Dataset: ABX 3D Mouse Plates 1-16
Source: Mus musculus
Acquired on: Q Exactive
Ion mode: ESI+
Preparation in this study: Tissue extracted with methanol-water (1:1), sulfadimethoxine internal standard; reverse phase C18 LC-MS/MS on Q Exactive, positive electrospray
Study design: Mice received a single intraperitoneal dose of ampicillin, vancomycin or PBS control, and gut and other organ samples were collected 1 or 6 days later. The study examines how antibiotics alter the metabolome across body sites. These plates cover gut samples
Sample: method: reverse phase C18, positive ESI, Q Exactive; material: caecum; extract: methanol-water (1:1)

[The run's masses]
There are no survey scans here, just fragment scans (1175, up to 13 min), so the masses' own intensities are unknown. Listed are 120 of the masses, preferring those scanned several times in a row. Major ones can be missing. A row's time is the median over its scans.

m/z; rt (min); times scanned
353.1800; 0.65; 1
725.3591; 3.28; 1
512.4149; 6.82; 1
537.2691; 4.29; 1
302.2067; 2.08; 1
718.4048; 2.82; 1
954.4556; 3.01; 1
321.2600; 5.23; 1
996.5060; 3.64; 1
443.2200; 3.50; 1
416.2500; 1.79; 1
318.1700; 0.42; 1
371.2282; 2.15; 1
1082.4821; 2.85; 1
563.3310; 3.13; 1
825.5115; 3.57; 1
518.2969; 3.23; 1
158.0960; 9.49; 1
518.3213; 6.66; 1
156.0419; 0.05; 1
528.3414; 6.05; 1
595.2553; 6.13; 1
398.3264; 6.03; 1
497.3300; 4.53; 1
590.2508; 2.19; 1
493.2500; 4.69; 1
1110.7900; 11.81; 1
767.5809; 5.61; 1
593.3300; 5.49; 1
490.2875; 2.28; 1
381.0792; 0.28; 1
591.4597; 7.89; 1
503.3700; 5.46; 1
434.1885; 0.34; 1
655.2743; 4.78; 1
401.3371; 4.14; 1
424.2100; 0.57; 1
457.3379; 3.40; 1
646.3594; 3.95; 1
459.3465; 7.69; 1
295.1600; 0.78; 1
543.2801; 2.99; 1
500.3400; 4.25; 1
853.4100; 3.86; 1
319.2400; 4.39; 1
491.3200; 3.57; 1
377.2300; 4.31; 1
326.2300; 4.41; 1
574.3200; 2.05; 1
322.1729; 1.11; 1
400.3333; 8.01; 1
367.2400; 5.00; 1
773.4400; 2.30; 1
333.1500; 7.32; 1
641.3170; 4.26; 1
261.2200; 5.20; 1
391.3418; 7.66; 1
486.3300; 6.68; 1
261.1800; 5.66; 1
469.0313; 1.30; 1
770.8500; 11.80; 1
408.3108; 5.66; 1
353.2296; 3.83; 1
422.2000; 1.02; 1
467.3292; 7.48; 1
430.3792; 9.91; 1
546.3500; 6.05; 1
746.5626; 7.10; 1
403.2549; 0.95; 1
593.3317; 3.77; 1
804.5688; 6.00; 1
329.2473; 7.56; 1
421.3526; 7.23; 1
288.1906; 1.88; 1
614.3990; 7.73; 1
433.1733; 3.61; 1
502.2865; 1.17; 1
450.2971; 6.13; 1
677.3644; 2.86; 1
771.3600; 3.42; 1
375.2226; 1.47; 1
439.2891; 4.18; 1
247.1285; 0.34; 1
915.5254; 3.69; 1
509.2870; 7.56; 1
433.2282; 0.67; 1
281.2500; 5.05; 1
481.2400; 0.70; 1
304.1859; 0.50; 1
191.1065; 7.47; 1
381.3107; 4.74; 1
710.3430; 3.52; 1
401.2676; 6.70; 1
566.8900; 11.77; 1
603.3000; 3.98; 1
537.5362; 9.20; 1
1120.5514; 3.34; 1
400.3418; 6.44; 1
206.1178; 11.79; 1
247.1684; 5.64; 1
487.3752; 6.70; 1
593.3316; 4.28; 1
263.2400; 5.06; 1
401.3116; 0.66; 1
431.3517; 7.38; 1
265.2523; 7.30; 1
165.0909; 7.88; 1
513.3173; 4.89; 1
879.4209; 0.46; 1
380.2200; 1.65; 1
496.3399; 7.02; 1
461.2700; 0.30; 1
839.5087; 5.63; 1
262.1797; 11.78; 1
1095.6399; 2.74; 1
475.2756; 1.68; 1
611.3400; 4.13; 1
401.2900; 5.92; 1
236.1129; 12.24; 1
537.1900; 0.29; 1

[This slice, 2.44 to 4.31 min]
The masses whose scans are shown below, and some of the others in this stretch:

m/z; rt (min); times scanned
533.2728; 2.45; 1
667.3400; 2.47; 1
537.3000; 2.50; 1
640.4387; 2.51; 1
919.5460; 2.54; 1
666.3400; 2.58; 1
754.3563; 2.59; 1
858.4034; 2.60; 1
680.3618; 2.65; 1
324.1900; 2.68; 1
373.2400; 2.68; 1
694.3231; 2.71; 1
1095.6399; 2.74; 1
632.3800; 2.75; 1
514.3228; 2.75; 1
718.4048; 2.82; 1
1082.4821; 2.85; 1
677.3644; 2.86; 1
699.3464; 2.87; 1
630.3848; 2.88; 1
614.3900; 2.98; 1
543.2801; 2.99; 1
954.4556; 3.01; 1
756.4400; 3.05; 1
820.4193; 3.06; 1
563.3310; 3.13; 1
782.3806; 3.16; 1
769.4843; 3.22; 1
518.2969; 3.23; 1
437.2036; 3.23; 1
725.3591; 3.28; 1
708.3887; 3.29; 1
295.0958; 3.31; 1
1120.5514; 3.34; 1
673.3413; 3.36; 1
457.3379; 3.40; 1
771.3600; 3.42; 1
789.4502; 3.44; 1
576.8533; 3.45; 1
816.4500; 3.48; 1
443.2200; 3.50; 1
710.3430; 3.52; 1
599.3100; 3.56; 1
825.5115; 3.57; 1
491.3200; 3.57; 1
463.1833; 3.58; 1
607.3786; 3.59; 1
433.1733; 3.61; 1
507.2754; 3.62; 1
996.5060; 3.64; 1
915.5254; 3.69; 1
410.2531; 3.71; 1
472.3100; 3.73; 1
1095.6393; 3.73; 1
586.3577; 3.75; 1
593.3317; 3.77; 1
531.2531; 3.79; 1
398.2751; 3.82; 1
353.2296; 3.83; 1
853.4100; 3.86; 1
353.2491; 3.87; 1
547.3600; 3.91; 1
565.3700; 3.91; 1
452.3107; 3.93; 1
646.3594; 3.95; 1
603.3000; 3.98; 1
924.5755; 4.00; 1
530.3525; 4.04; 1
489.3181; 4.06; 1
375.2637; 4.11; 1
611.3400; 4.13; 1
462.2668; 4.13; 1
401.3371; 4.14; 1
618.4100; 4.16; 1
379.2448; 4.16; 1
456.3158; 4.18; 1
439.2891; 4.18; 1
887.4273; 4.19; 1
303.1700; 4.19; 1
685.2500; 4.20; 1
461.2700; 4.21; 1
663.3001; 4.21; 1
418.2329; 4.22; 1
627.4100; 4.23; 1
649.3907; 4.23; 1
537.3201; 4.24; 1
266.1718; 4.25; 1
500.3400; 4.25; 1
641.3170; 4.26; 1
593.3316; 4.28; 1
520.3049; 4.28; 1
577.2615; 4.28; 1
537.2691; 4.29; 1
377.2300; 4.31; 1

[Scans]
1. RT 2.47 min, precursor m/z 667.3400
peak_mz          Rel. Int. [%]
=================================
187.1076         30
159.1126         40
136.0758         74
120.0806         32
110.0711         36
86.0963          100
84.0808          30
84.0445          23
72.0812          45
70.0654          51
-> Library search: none. Formula: undetermined. By mass alone: 159.1126 C7H15N2O2+, 136.0758 C8H10NO+, 120.0806 C8H10N+, 110.0711 C5H8N3+, 86.0963 C5H12N+, 84.0808 C5H10N+, 84.0445 C4H6NO+, 72.0812 C4H10N+, 70.0654 C4H8N+. Commonly read as 136.0758 (tyrosine immonium), 120.0806 (phenylalanine immonium), 110.0711 (histidine immonium), though other structures fit.

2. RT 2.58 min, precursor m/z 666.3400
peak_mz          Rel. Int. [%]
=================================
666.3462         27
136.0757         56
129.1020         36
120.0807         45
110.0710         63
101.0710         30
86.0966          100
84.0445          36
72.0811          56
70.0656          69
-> Ion C28H49N7NaO10+, likely [M+Na]+ of C28H49N7O10; structure open. Another ion of the same compound would help confirm this. (p = 0.76).
Peak formulas, by exact mass:
- m/z 666.3462 C28H49N7NaO10+ precursor
- m/z 136.0757 C8H10NO+
- m/z 120.0807 C8H10N+
- m/z 110.0710 C5H8N3+
- m/z 101.0710 C4H9N2O+
- m/z 86.0966 C5H12N+
- m/z 84.0445 C4H6NO+
- m/z 72.0811 C4H10N+
- m/z 70.0656 C4H8N+

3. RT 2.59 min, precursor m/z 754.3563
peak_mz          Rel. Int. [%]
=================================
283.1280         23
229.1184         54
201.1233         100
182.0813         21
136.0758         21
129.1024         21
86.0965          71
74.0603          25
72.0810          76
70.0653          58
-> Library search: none. Formula: undetermined. By mass alone: 136.0758 C8H10NO+, 86.0965 C5H12N+, 74.0603 C3H8NO+, 72.0810 C4H10N+, 70.0653 C4H8N+. Commonly read as 136.0758 (tyrosine immonium), 86.0965 (leucine or isoleucine immonium), 70.0653 (proline immonium), though other structures fit.

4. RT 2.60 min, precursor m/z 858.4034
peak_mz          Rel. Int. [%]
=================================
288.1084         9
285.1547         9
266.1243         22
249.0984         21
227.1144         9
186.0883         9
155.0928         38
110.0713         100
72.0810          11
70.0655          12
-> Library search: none. Formula: undetermined. By mass alone: 155.0928 C6H11N4O+, 110.0713 C5H8N3+, 72.0810 C4H10N+, 70.0655 C4H8N+. Commonly read as 110.0713 (histidine immonium), though other structures fit.

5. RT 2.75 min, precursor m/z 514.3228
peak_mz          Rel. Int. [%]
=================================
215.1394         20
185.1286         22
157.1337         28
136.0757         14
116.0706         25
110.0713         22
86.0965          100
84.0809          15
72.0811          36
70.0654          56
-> Ion formula probably C24H44N5O7+. Another ion of the same compound would help confirm this. (p = 0.55).
Peak formulas, by exact mass:
- m/z 215.1394 C10H19N2O3+
- m/z 185.1286 C9H17N2O2+
- m/z 157.1337 C8H17N2O+
- m/z 136.0757 C8H10NO+
- m/z 116.0706 C5H10NO2+
- m/z 110.0713 C5H8N3+
- m/z 86.0965 C5H12N+
- m/z 84.0809 C5H10N+
- m/z 72.0811 C4H10N+
- m/z 70.0654 C4H8N+

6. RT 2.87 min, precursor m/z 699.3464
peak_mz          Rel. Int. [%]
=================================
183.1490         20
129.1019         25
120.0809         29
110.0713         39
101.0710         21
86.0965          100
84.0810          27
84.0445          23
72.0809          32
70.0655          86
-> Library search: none. Formula: undetermined. By mass alone: 120.0809 C8H10N+, 110.0713 C5H8N3+, 101.0710 C4H9N2O+, 86.0965 C5H12N+, 84.0810 C5H10N+, 84.0445 C4H6NO+, 72.0809 C4H10N+, 70.0655 C4H8N+. Commonly read as 120.0809 (phenylalanine immonium), 110.0713 (histidine immonium), 86.0965 (leucine or isoleucine immonium), though other structures fit.

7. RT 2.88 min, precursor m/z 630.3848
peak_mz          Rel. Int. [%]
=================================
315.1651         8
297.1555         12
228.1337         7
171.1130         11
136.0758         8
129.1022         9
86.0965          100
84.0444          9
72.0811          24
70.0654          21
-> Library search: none. Ranked ion formulas (unconfirmed): C33H52N5O7+, score 0.13. By mass alone: 171.1130 C8H15N2O2+, 136.0758 C8H10NO+, 86.0965 C5H12N+, 84.0444 C4H6NO+, 72.0811 C4H10N+, 70.0654 C4H8N+. Commonly read as 70.0654 (proline immonium), though other structures fit.

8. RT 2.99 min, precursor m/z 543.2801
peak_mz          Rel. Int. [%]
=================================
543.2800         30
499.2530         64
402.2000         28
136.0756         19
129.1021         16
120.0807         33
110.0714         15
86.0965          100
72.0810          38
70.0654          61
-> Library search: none. Formula: undetermined. By mass alone: 136.0756 C8H10NO+, 120.0807 C8H10N+, 110.0714 C5H8N3+, 86.0965 C5H12N+, 72.0810 C4H10N+, 70.0654 C4H8N+. Commonly read as 136.0756 (tyrosine immonium), 120.0807 (phenylalanine immonium), 110.0714 (histidine immonium), though other structures fit.

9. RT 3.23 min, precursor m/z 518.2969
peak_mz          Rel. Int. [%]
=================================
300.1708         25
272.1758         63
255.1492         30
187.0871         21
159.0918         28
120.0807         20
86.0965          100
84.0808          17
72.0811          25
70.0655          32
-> Ion C26H40N5O6+, likely [M+H]+ of C26H39N5O6; structure open. (p = 0.91). Likely class: Polypeptides.
Peak formulas, by exact mass:
- m/z 300.1708 C17H22N3O2+
- m/z 272.1758 C16H22N3O+
- m/z 255.1492 C16H19N2O+
- m/z 187.0871 C11H11N2O+
- m/z 159.0918 C10H11N2+
- m/z 120.0807 C8H10N+
- m/z 86.0965 C5H12N+
- m/z 84.0808 C5H10N+
- m/z 72.0811 C4H10N+
- m/z 70.0655 C4H8N+

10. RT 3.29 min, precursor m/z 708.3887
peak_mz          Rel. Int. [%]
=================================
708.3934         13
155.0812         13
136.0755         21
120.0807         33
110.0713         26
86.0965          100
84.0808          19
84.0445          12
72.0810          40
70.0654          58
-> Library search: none. Ranked ion formulas (unconfirmed): C32H58N3O14+, score 0.13. By mass alone: 155.0812 C7H11N2O2+, 136.0755 C8H10NO+, 120.0807 C8H10N+, 110.0713 C5H8N3+, 86.0965 C5H12N+, 84.0808 C5H10N+, 84.0445 C4H6NO+, 72.0810 C4H10N+, 70.0654 C4H8N+. Commonly read as 136.0755 (tyrosine immonium), 120.0807 (phenylalanine immonium), 110.0713 (histidine immonium), though other structures fit.

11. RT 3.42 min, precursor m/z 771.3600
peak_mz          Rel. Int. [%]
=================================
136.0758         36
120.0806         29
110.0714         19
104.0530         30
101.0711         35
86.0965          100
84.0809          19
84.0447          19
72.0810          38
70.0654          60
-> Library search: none. Formula: undetermined. By mass alone: 136.0758 C8H10NO+, 120.0806 C8H10N+, 110.0714 C5H8N3+, 101.0711 C4H9N2O+, 86.0965 C5H12N+, 84.0809 C5H10N+, 84.0447 C4H6NO+, 72.0810 C4H10N+, 70.0654 C4H8N+. Commonly read as 136.0758 (tyrosine immonium), 120.0806 (phenylalanine immonium), 110.0714 (histidine immonium), though other structures fit.

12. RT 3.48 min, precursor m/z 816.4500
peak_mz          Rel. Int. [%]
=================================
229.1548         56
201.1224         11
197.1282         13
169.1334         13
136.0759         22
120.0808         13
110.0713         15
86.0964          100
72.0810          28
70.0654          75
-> Ion C40H62N7O11+, likely [M+H]+ of C40H61N7O11; structure open. (p = 0.85). Likely class: Carboxylic acids and derivatives.
Peak formulas, by exact mass:
- m/z 229.1548 C11H21N2O3+
- m/z 197.1282 C10H17N2O2+
- m/z 169.1334 C9H17N2O+
- m/z 136.0759 C8H10NO+
- m/z 120.0808 C8H10N+
- m/z 110.0713 C5H8N3+
- m/z 86.0964 C5H12N+
- m/z 72.0810 C4H10N+
- m/z 70.0654 C4H8N+

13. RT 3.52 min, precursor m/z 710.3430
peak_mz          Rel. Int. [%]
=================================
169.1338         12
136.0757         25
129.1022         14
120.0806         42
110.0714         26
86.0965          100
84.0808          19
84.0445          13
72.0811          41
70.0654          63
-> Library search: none. Ranked ion formulas (unconfirmed): C41H48N3O8+, score 0.10. By mass alone: 169.1338 C9H17N2O+, 136.0757 C8H10NO+, 120.0806 C8H10N+, 110.0714 C5H8N3+, 86.0965 C5H12N+, 84.0808 C5H10N+, 84.0445 C4H6NO+, 72.0811 C4H10N+, 70.0654 C4H8N+. Commonly read as 136.0757 (tyrosine immonium), 120.0806 (phenylalanine immonium), 110.0714 (histidine immonium), though other structures fit.

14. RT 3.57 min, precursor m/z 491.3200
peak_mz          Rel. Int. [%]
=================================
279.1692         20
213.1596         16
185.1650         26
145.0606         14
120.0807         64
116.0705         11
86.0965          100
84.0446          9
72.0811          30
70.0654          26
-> Ion C26H43N4O5+, likely [M+H]+ of C26H42N4O5; structure open. (p = 0.97). Likely class: Polypeptides.
Peak formulas, by exact mass:
- m/z 279.1692 C15H23N2O3+
- m/z 213.1596 C11H21N2O2+
- m/z 185.1650 C10H21N2O+
- m/z 145.0606 C5H9N2O3+
- m/z 120.0807 C8H10N+
- m/z 116.0705 C5H10NO2+
- m/z 86.0965 C5H12N+
- m/z 84.0446 C4H6NO+
- m/z 72.0811 C4H10N+
- m/z 70.0654 C4H8N+

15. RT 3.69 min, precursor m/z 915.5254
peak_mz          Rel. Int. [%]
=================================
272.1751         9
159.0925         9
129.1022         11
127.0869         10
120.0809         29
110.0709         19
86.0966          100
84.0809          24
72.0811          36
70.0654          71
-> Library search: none. Formula: undetermined. By mass alone: 127.0869 C6H11N2O+, 120.0809 C8H10N+, 110.0709 C5H8N3+, 86.0966 C5H12N+, 84.0809 C5H10N+, 72.0811 C4H10N+, 70.0654 C4H8N+. Commonly read as 120.0809 (phenylalanine immonium), 110.0709 (histidine immonium), 86.0966 (leucine or isoleucine immonium), though other structures fit.

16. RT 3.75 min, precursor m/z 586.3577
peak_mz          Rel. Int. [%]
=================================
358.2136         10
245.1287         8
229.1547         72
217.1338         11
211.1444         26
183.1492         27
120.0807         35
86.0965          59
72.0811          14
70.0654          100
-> Ion C31H48N5O6+, likely [M+H]+ of C31H47N5O6; structure open. (p = 0.98). Likely class: Polypeptides.
Peak formulas, by exact mass:
- m/z 245.1287 C14H17N2O2+
- m/z 229.1547 C11H21N2O3+
- m/z 217.1338 C13H17N2O+
- m/z 211.1444 C11H19N2O2+
- m/z 183.1492 C10H19N2O+
- m/z 120.0807 C8H10N+
- m/z 86.0965 C5H12N+
- m/z 72.0811 C4H10N+
- m/z 70.0654 C4H8N+

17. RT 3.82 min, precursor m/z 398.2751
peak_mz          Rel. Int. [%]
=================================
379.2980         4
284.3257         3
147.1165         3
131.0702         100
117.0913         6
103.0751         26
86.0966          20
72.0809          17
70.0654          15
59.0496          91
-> Ion C18H40NO8+, likely [M+NH4]+ of C18H36O8; structure open. (p = 0.96). Likely class: Organooxygen compounds.
Peak formulas, by exact mass:
- m/z 131.0702 C6H11O3+
- m/z 117.0913 C6H13O2+
- m/z 103.0751 C5H11O2+
- m/z 59.0496 C3H7O+
Candidates for C18H36O8 [M+NH4]+, with the chance of each:
- CC(O)COC(C)COC(C)COC(C)COC(C)COC(C)C(=O)O (in silico), p=0.20
- CC(O)COC(C)COC(C)COC(C)C(=O)OC(C)COC(C)CO, p=0.03
- none of these, p=0.77

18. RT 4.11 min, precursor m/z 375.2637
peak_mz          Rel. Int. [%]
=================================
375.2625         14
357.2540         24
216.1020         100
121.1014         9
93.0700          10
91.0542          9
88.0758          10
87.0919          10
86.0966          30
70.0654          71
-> Ion formula C22H35N2O3+; adduct and structure open. This scan alone may not settle the call. (p = 0.95).
Peak formulas, by exact mass:
- m/z 375.2625 C22H35N2O3+ precursor
- m/z 357.2540 C22H33N2O2+ loss of H2O
- m/z 216.1020 C13H14NO2+ loss of C9H21NO
- m/z 121.1014 C9H13+
- m/z 93.0700 C7H9+
- m/z 91.0542 C7H7+
- m/z 88.0758 C4H10NO+
- m/z 87.0919 C4H11N2+
- m/z 86.0966 C5H12N+
- m/z 70.0654 C4H8N+

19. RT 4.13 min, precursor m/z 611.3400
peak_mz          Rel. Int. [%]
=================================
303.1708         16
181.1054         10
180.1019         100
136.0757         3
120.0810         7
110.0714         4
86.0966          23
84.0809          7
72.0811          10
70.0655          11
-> Ion formula probably C33H47N4O7+. This scan alone may not settle the call. (p = 0.78).
Peak formulas, by exact mass:
- m/z 303.1708 C17H23N2O3+
- m/z 180.1019 C10H14NO2+
- m/z 120.0810 C8H10N+
- m/z 86.0966 C5H12N+
- m/z 84.0809 C5H10N+
- m/z 72.0811 C4H10N+
- m/z 70.0655 C4H8N+

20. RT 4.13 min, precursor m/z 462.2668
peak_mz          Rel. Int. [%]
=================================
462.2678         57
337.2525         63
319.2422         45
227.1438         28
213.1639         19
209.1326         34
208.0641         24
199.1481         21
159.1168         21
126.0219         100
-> Ion formula probably C26H40NO4S+. (p = 0.64).
Peak formulas, by exact mass:
- m/z 462.2678 C26H40NO4S+ precursor
- m/z 337.2525 C24H33O+ loss of C2H7NO3S
- m/z 319.2422 C24H31+
- m/z 227.1438 C16H19O+
- m/z 213.1639 C16H21+
- m/z 209.1326 C16H17+
- m/z 208.0641 C7H14NO4S+
- m/z 199.1481 C15H19+
- m/z 159.1168 C12H15+
- m/z 126.0219 C2H8NO3S+

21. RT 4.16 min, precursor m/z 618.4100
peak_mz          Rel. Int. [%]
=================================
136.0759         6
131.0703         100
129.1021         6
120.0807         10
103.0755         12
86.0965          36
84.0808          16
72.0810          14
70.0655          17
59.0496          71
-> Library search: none. Ranked ion formulas (unconfirmed): C34H56N3O7+, score 0.50. By mass alone: 136.0759 C8H10NO+, 131.0703 C6H11O3+, 120.0807 C8H10N+, 103.0755 C5H11O2+, 86.0965 C5H12N+, 84.0808 C5H10N+, 72.0810 C4H10N+, 70.0655 C4H8N+, 59.0496 C3H7O+. Commonly read as 86.0965 (leucine or isoleucine immonium), 84.0808 (lysine or pipecolate immonium), 70.0655 (proline immonium), though other structures fit.

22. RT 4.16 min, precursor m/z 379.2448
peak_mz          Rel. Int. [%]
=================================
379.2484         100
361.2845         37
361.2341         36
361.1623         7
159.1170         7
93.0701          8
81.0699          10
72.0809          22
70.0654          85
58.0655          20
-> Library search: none. Formula: undetermined. Losses from the precursor: H2O to 361.2341. By mass alone: 159.1170 C12H15+, 93.0701 C7H9+, 81.0699 C6H9+, 72.0809 C4H10N+, 70.0654 C4H8N+, 58.0655 C3H8N+. Commonly read as 70.0654 (proline immonium), though other structures fit.

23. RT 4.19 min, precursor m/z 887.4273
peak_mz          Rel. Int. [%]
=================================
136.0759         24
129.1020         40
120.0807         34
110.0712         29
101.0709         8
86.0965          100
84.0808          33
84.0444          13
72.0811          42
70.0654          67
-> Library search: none. Formula: undetermined. By mass alone: 136.0759 C8H10NO+, 120.0807 C8H10N+, 110.0712 C5H8N3+, 101.0709 C4H9N2O+, 86.0965 C5H12N+, 84.0808 C5H10N+, 84.0444 C4H6NO+, 72.0811 C4H10N+, 70.0654 C4H8N+. Commonly read as 136.0759 (tyrosine immonium), 120.0807 (phenylalanine immonium), 110.0712 (histidine immonium), though other structures fit.

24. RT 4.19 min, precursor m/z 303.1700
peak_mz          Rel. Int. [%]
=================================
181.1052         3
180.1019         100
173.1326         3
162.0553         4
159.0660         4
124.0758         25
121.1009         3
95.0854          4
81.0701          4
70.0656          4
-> Ion formula probably C17H23N2O3+. (p = 0.53).
Peak formulas, by exact mass:
- m/z 180.1019 C10H14NO2+ loss of C7H9NO
- m/z 162.0553 C9H8NO2+ loss of C8H15NO
- m/z 124.0758 C7H10NO+ loss of C10H13NO2

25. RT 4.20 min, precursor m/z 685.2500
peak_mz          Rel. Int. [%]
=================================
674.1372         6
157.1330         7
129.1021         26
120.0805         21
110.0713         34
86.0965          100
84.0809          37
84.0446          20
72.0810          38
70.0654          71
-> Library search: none. Ranked ion formulas (unconfirmed): C36H37N4O10+, score 0.09. By mass alone: 120.0805 C8H10N+, 110.0713 C5H8N3+, 86.0965 C5H12N+, 84.0809 C5H10N+, 84.0446 C4H6NO+, 72.0810 C4H10N+, 70.0654 C4H8N+. Commonly read as 120.0805 (phenylalanine immonium), 110.0713 (histidine immonium), 86.0965 (leucine or isoleucine immonium), though other structures fit.

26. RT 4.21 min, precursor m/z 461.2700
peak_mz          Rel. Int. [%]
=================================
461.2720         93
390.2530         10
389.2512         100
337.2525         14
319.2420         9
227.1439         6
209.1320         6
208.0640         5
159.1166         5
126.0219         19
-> Ion C21H42NaO9+, likely [M+Na]+ of C21H42O9; structure open. This scan alone may not settle the call. (p = 0.82).
Peak formulas, by exact mass:
- m/z 461.2720 C21H42NaO9+ precursor
- m/z 389.2512 C18H38NaO7+ loss of C3H4O2
- m/z 227.1439 C16H19O+
- m/z 209.1320 C16H17+
- m/z 159.1166 C12H15+
Candidates for C21H42O9 [M+Na]+, with the chance of each:
- CCCCCCOCCOCCOCCOCCOCCOCCOCCC(=O)O, p=0.31
- CC(O)COC(C)COC(C)COC(C)COC(C)COC(C)COCCC(=O)O, p=0.14
- none of these, p=0.55

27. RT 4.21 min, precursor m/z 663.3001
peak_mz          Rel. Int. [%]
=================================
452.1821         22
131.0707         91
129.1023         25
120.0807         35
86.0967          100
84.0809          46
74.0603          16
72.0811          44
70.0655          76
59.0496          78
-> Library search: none. Formula: undetermined. By mass alone: 131.0707 C6H11O3+, 120.0807 C8H10N+, 86.0967 C5H12N+, 84.0809 C5H10N+, 74.0603 C3H8NO+, 72.0811 C4H10N+, 70.0655 C4H8N+, 59.0496 C3H7O+. Commonly read as 120.0807 (phenylalanine immonium), 86.0967 (leucine or isoleucine immonium), 84.0809 (lysine or pipecolate immonium), though other structures fit.

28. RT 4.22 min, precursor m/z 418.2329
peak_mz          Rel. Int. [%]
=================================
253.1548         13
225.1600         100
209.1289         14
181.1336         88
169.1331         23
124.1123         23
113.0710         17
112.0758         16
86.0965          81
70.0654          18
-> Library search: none. Ranked ion formulas (unconfirmed): C22H32N3O5+, score 0.62. The first would be C22H31N3O5 as [M+H]+. If C22H32N3O5+: fragments: 253.1548 C13H21N2O3+, 225.1600 C12H21N2O2+, 209.1289 C11H17N2O2+, 181.1336 C10H17N2O+, 169.1331 C9H17N2O+, 124.1123 C8H14N+, 113.0710 C5H9N2O+, 112.0758 C6H10NO+, 86.0965 C5H12N+, 70.0654 C4H8N+.

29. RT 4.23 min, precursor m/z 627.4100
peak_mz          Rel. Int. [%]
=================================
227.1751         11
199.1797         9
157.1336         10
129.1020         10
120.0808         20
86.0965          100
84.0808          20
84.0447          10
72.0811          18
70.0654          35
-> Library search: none. Formula: undetermined. By mass alone: 157.1336 C8H17N2O+, 120.0808 C8H10N+, 86.0965 C5H12N+, 84.0808 C5H10N+, 84.0447 C4H6NO+, 72.0811 C4H10N+, 70.0654 C4H8N+. Commonly read as 120.0808 (phenylalanine immonium), 86.0965 (leucine or isoleucine immonium), 84.0808 (lysine or pipecolate immonium), though other structures fit.

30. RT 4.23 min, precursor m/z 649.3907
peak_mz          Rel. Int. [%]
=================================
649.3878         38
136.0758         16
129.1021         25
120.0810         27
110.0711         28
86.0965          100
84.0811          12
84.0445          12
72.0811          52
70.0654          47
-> Ion formula probably C30H54N6NaO8+. Another ion of the same compound would help confirm this. (p = 0.80).
Peak formulas, by exact mass:
- m/z 649.3878 C30H54N6NaO8+ precursor
- m/z 136.0758 C8H10NO+
- m/z 120.0810 C8H10N+
- m/z 110.0711 C5H8N3+
- m/z 86.0965 C5H12N+
- m/z 84.0811 C5H10N+
- m/z 84.0445 C4H6NO+
- m/z 72.0811 C4H10N+
- m/z 70.0654 C4H8N+

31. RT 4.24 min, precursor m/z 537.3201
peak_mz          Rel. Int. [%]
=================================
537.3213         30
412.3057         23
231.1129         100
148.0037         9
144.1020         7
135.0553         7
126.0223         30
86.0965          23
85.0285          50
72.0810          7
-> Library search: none. Formula: undetermined. By mass alone: 144.1020 C7H14NO2+, 86.0965 C5H12N+, 85.0285 C4H5O2+, 72.0810 C4H10N+. Commonly read as 86.0965 (leucine or isoleucine immonium), though other structures fit.

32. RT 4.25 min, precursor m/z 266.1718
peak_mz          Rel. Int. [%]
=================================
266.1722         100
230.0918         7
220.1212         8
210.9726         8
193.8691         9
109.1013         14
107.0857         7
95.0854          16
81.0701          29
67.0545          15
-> Ion formula probably C13H25NNaO3+. Another ion of the same compound would help confirm this. (p = 0.52).
Peak formulas, by exact mass:
- m/z 266.1722 C13H25NNaO3+ precursor
- m/z 109.1013 C8H13+ loss of C5H12NNaO3
- m/z 107.0857 C8H11+
- m/z 95.0854 C7H11+ loss of C6H14NNaO3
- m/z 81.0701 C6H9+ loss of C7H16NNaO3
- m/z 67.0545 C5H7+ loss of C8H18NNaO3

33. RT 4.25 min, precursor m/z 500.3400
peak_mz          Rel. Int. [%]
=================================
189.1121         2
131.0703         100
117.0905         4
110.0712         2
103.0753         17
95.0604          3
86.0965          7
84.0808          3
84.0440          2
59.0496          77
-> Ion formula probably C23H50NO10+. This scan alone may not settle the call. (p = 0.73).
Peak formulas, by exact mass:
- m/z 131.0703 C6H11O3+
- m/z 103.0753 C5H11O2+
- m/z 59.0496 C3H7O+

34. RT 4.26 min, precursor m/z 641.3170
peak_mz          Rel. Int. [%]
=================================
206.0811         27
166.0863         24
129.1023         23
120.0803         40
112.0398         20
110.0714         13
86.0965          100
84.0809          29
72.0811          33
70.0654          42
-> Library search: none. Formula: undetermined. By mass alone: 120.0803 C8H10N+, 112.0398 C5H6NO2+, 110.0714 C5H8N3+, 86.0965 C5H12N+, 84.0809 C5H10N+, 72.0811 C4H10N+, 70.0654 C4H8N+. Commonly read as 120.0803 (phenylalanine immonium), 86.0965 (leucine or isoleucine immonium), 84.0809 (lysine or pipecolate immonium), though other structures fit.

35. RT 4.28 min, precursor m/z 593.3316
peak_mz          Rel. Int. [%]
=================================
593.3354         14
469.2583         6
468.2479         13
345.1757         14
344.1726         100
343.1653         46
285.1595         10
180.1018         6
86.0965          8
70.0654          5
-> Ion C33H45N4O6+, likely [M+H]+ of C33H44N4O6; structure open. (p = 0.74). Likely class: Tetrapyrroles and derivatives.
Peak formulas, by exact mass:
- m/z 593.3354 C33H45N4O6+ precursor
- m/z 469.2583 C28H37O6+ loss of C5H8N4
- m/z 468.2479 C26H34N3O5+ loss of C7H11NO
- m/z 344.1726 C19H24N2O4+•
- m/z 343.1653 C19H23N2O4+
- m/z 285.1595 C17H21N2O2+
- m/z 180.1018 C10H14NO2+
- m/z 86.0965 C5H12N+
- m/z 70.0654 C4H8N+
Candidates for C33H44N4O6 [M+H]+, with the chance of each:
- CCC1=C(C)C(Cc2[nH]c(C=C3N=C(CC4NC(=O)C(C)C4CC)C(C)=C3CCC(=O)O)c(CCC(=O)O)c2C)NC1=O (in silico), p=0.16
- none of these, p=0.84

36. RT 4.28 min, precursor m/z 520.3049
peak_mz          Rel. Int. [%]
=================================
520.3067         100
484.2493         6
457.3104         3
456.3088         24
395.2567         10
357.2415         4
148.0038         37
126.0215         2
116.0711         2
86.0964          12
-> Ion C27H47NNaO5S+, likely [M+Na]+ of C27H47NO5S; structure open. (p = 0.79).
Peak formulas, by exact mass:
- m/z 520.3067 C27H47NNaO5S+ precursor
- m/z 456.3088 C26H43NNaO4+ loss of CH4OS
- m/z 126.0215 C2H8NO3S+
- m/z 116.0711 C5H10NO2+
- m/z 86.0964 C5H12N+
Candidates for C27H47NO5S [M+Na]+, with the chance of each:
- CC1CCC2(C)C(C1)CC(O)C1C2CCC2(C)C(C(C)CCC(=O)NCCS(=O)(=O)O)CCC12, p=0.08
- CC(CCC(=O)NCCS(=O)(=O)O)C1CCC2C1(C)CCC1C3(C)CCCCC3CC(O)C12C, p=0.07
- COC1CCC2(C)C(CCC3C2CCC2(C)C(C(C)CCC(=O)NCCS(=O)(=O)O)CCC32)C1 (in silico), p=0.07
- CC(CCCC(=O)NCCS(=O)(=O)O)C1CCC2C3CCC4CC(O)CCC4(C)C3CCC12C (in silico), p=0.04
- CC(CC(C)C1CCC2C3CCC4CC(O)CCC4(C)C3CCC12C)C(=O)NCCS(=O)(=O)O, p=0.04
- none of these, p=0.70

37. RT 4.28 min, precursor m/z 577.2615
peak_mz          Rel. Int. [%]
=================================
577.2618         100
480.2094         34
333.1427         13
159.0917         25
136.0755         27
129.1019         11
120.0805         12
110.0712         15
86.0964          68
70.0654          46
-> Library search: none. Formula: undetermined. By mass alone: 159.0917 C10H11N2+, 136.0755 C8H10NO+, 120.0805 C8H10N+, 110.0712 C5H8N3+, 86.0964 C5H12N+, 70.0654 C4H8N+. Commonly read as 159.0917 (tryptophan immonium), 136.0755 (tyrosine immonium), 120.0805 (phenylalanine immonium), though other structures fit.

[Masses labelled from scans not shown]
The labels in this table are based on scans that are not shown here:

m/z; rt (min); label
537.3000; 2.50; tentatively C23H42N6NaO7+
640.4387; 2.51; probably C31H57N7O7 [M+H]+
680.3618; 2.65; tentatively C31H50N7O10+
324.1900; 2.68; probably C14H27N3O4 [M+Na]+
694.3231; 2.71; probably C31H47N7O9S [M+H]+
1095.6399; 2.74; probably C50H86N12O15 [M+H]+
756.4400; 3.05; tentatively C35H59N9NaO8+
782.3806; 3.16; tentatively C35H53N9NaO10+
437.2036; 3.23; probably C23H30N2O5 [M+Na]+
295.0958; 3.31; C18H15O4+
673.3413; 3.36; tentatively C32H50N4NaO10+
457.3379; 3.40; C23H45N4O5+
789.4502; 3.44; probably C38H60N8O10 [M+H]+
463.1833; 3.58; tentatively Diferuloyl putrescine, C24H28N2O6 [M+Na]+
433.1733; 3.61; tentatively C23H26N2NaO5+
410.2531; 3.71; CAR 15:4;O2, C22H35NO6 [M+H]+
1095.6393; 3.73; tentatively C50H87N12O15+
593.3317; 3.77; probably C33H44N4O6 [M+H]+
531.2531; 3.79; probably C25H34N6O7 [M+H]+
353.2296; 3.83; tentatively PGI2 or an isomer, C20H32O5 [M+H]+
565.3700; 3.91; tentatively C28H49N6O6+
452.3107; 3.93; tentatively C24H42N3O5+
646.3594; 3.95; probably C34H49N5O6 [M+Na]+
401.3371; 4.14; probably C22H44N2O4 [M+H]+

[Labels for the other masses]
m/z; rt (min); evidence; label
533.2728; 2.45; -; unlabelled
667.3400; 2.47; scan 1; unlabelled
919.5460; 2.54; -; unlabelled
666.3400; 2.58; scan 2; probably C28H49N7O10 [M+Na]+
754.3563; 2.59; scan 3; unlabelled
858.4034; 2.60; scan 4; unlabelled
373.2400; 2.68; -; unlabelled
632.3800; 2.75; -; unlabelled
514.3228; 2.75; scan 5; tentatively C24H44N5O7+
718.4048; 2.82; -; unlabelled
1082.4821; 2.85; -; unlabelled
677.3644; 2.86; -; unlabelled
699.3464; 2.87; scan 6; unlabelled
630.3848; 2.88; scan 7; unlabelled
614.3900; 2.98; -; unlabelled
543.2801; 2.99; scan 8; unlabelled
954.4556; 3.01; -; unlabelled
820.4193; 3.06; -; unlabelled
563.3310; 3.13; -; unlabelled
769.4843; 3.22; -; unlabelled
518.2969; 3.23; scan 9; probably C26H39N5O6 [M+H]+
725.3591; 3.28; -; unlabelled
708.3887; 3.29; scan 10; unlabelled
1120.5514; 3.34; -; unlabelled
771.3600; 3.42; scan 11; unlabelled
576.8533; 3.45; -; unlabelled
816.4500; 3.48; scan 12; probably C40H61N7O11 [M+H]+
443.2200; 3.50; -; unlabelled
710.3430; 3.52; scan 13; unlabelled
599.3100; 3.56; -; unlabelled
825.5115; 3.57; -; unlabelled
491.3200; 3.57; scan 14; probably C26H42N4O5 [M+H]+
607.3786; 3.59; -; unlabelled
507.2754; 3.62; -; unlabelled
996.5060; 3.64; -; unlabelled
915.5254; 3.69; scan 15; unlabelled
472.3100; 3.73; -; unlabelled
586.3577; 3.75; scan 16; probably C31H47N5O6 [M+H]+
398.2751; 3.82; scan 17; probably C18H36O8 [M+NH4]+
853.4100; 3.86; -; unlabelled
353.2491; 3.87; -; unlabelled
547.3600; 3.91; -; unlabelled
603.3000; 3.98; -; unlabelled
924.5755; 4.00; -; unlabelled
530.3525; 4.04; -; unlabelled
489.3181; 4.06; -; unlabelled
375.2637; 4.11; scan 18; probably C22H35N2O3+
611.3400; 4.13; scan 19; tentatively C33H47N4O7+
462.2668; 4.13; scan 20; tentatively C26H40NO4S+
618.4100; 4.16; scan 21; unlabelled
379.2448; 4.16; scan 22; unlabelled
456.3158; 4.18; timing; probably [M+NH4]+ of the molecule that gives 461.2700 (C21H42O9)
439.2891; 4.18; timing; probably [M+H]+ of the molecule that gives 461.2700 (C21H42O9)
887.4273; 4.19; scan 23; unlabelled
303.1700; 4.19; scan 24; tentatively C17H23N2O3+
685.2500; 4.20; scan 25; unlabelled
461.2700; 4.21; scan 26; probably C21H42O9 [M+Na]+
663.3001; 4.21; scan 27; unlabelled
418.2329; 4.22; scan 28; unlabelled
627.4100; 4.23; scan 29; unlabelled
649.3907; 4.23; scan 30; tentatively C30H54N6NaO8+
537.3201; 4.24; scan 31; unlabelled
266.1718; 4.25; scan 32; tentatively C13H25NNaO3+
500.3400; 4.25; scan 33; tentatively C23H50NO10+
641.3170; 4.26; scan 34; unlabelled
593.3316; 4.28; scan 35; probably C33H44N4O6 [M+H]+
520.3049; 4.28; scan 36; probably C27H47NO5S [M+Na]+
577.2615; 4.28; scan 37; unlabelled
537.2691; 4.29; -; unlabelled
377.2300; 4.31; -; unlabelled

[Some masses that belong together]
- At 4.21 min, 3 masses probably come from one molecule, C21H42O9: 461.2700 [M+Na]+, 439.2891 [M+H]+ and 456.3158 [M+NH4]+.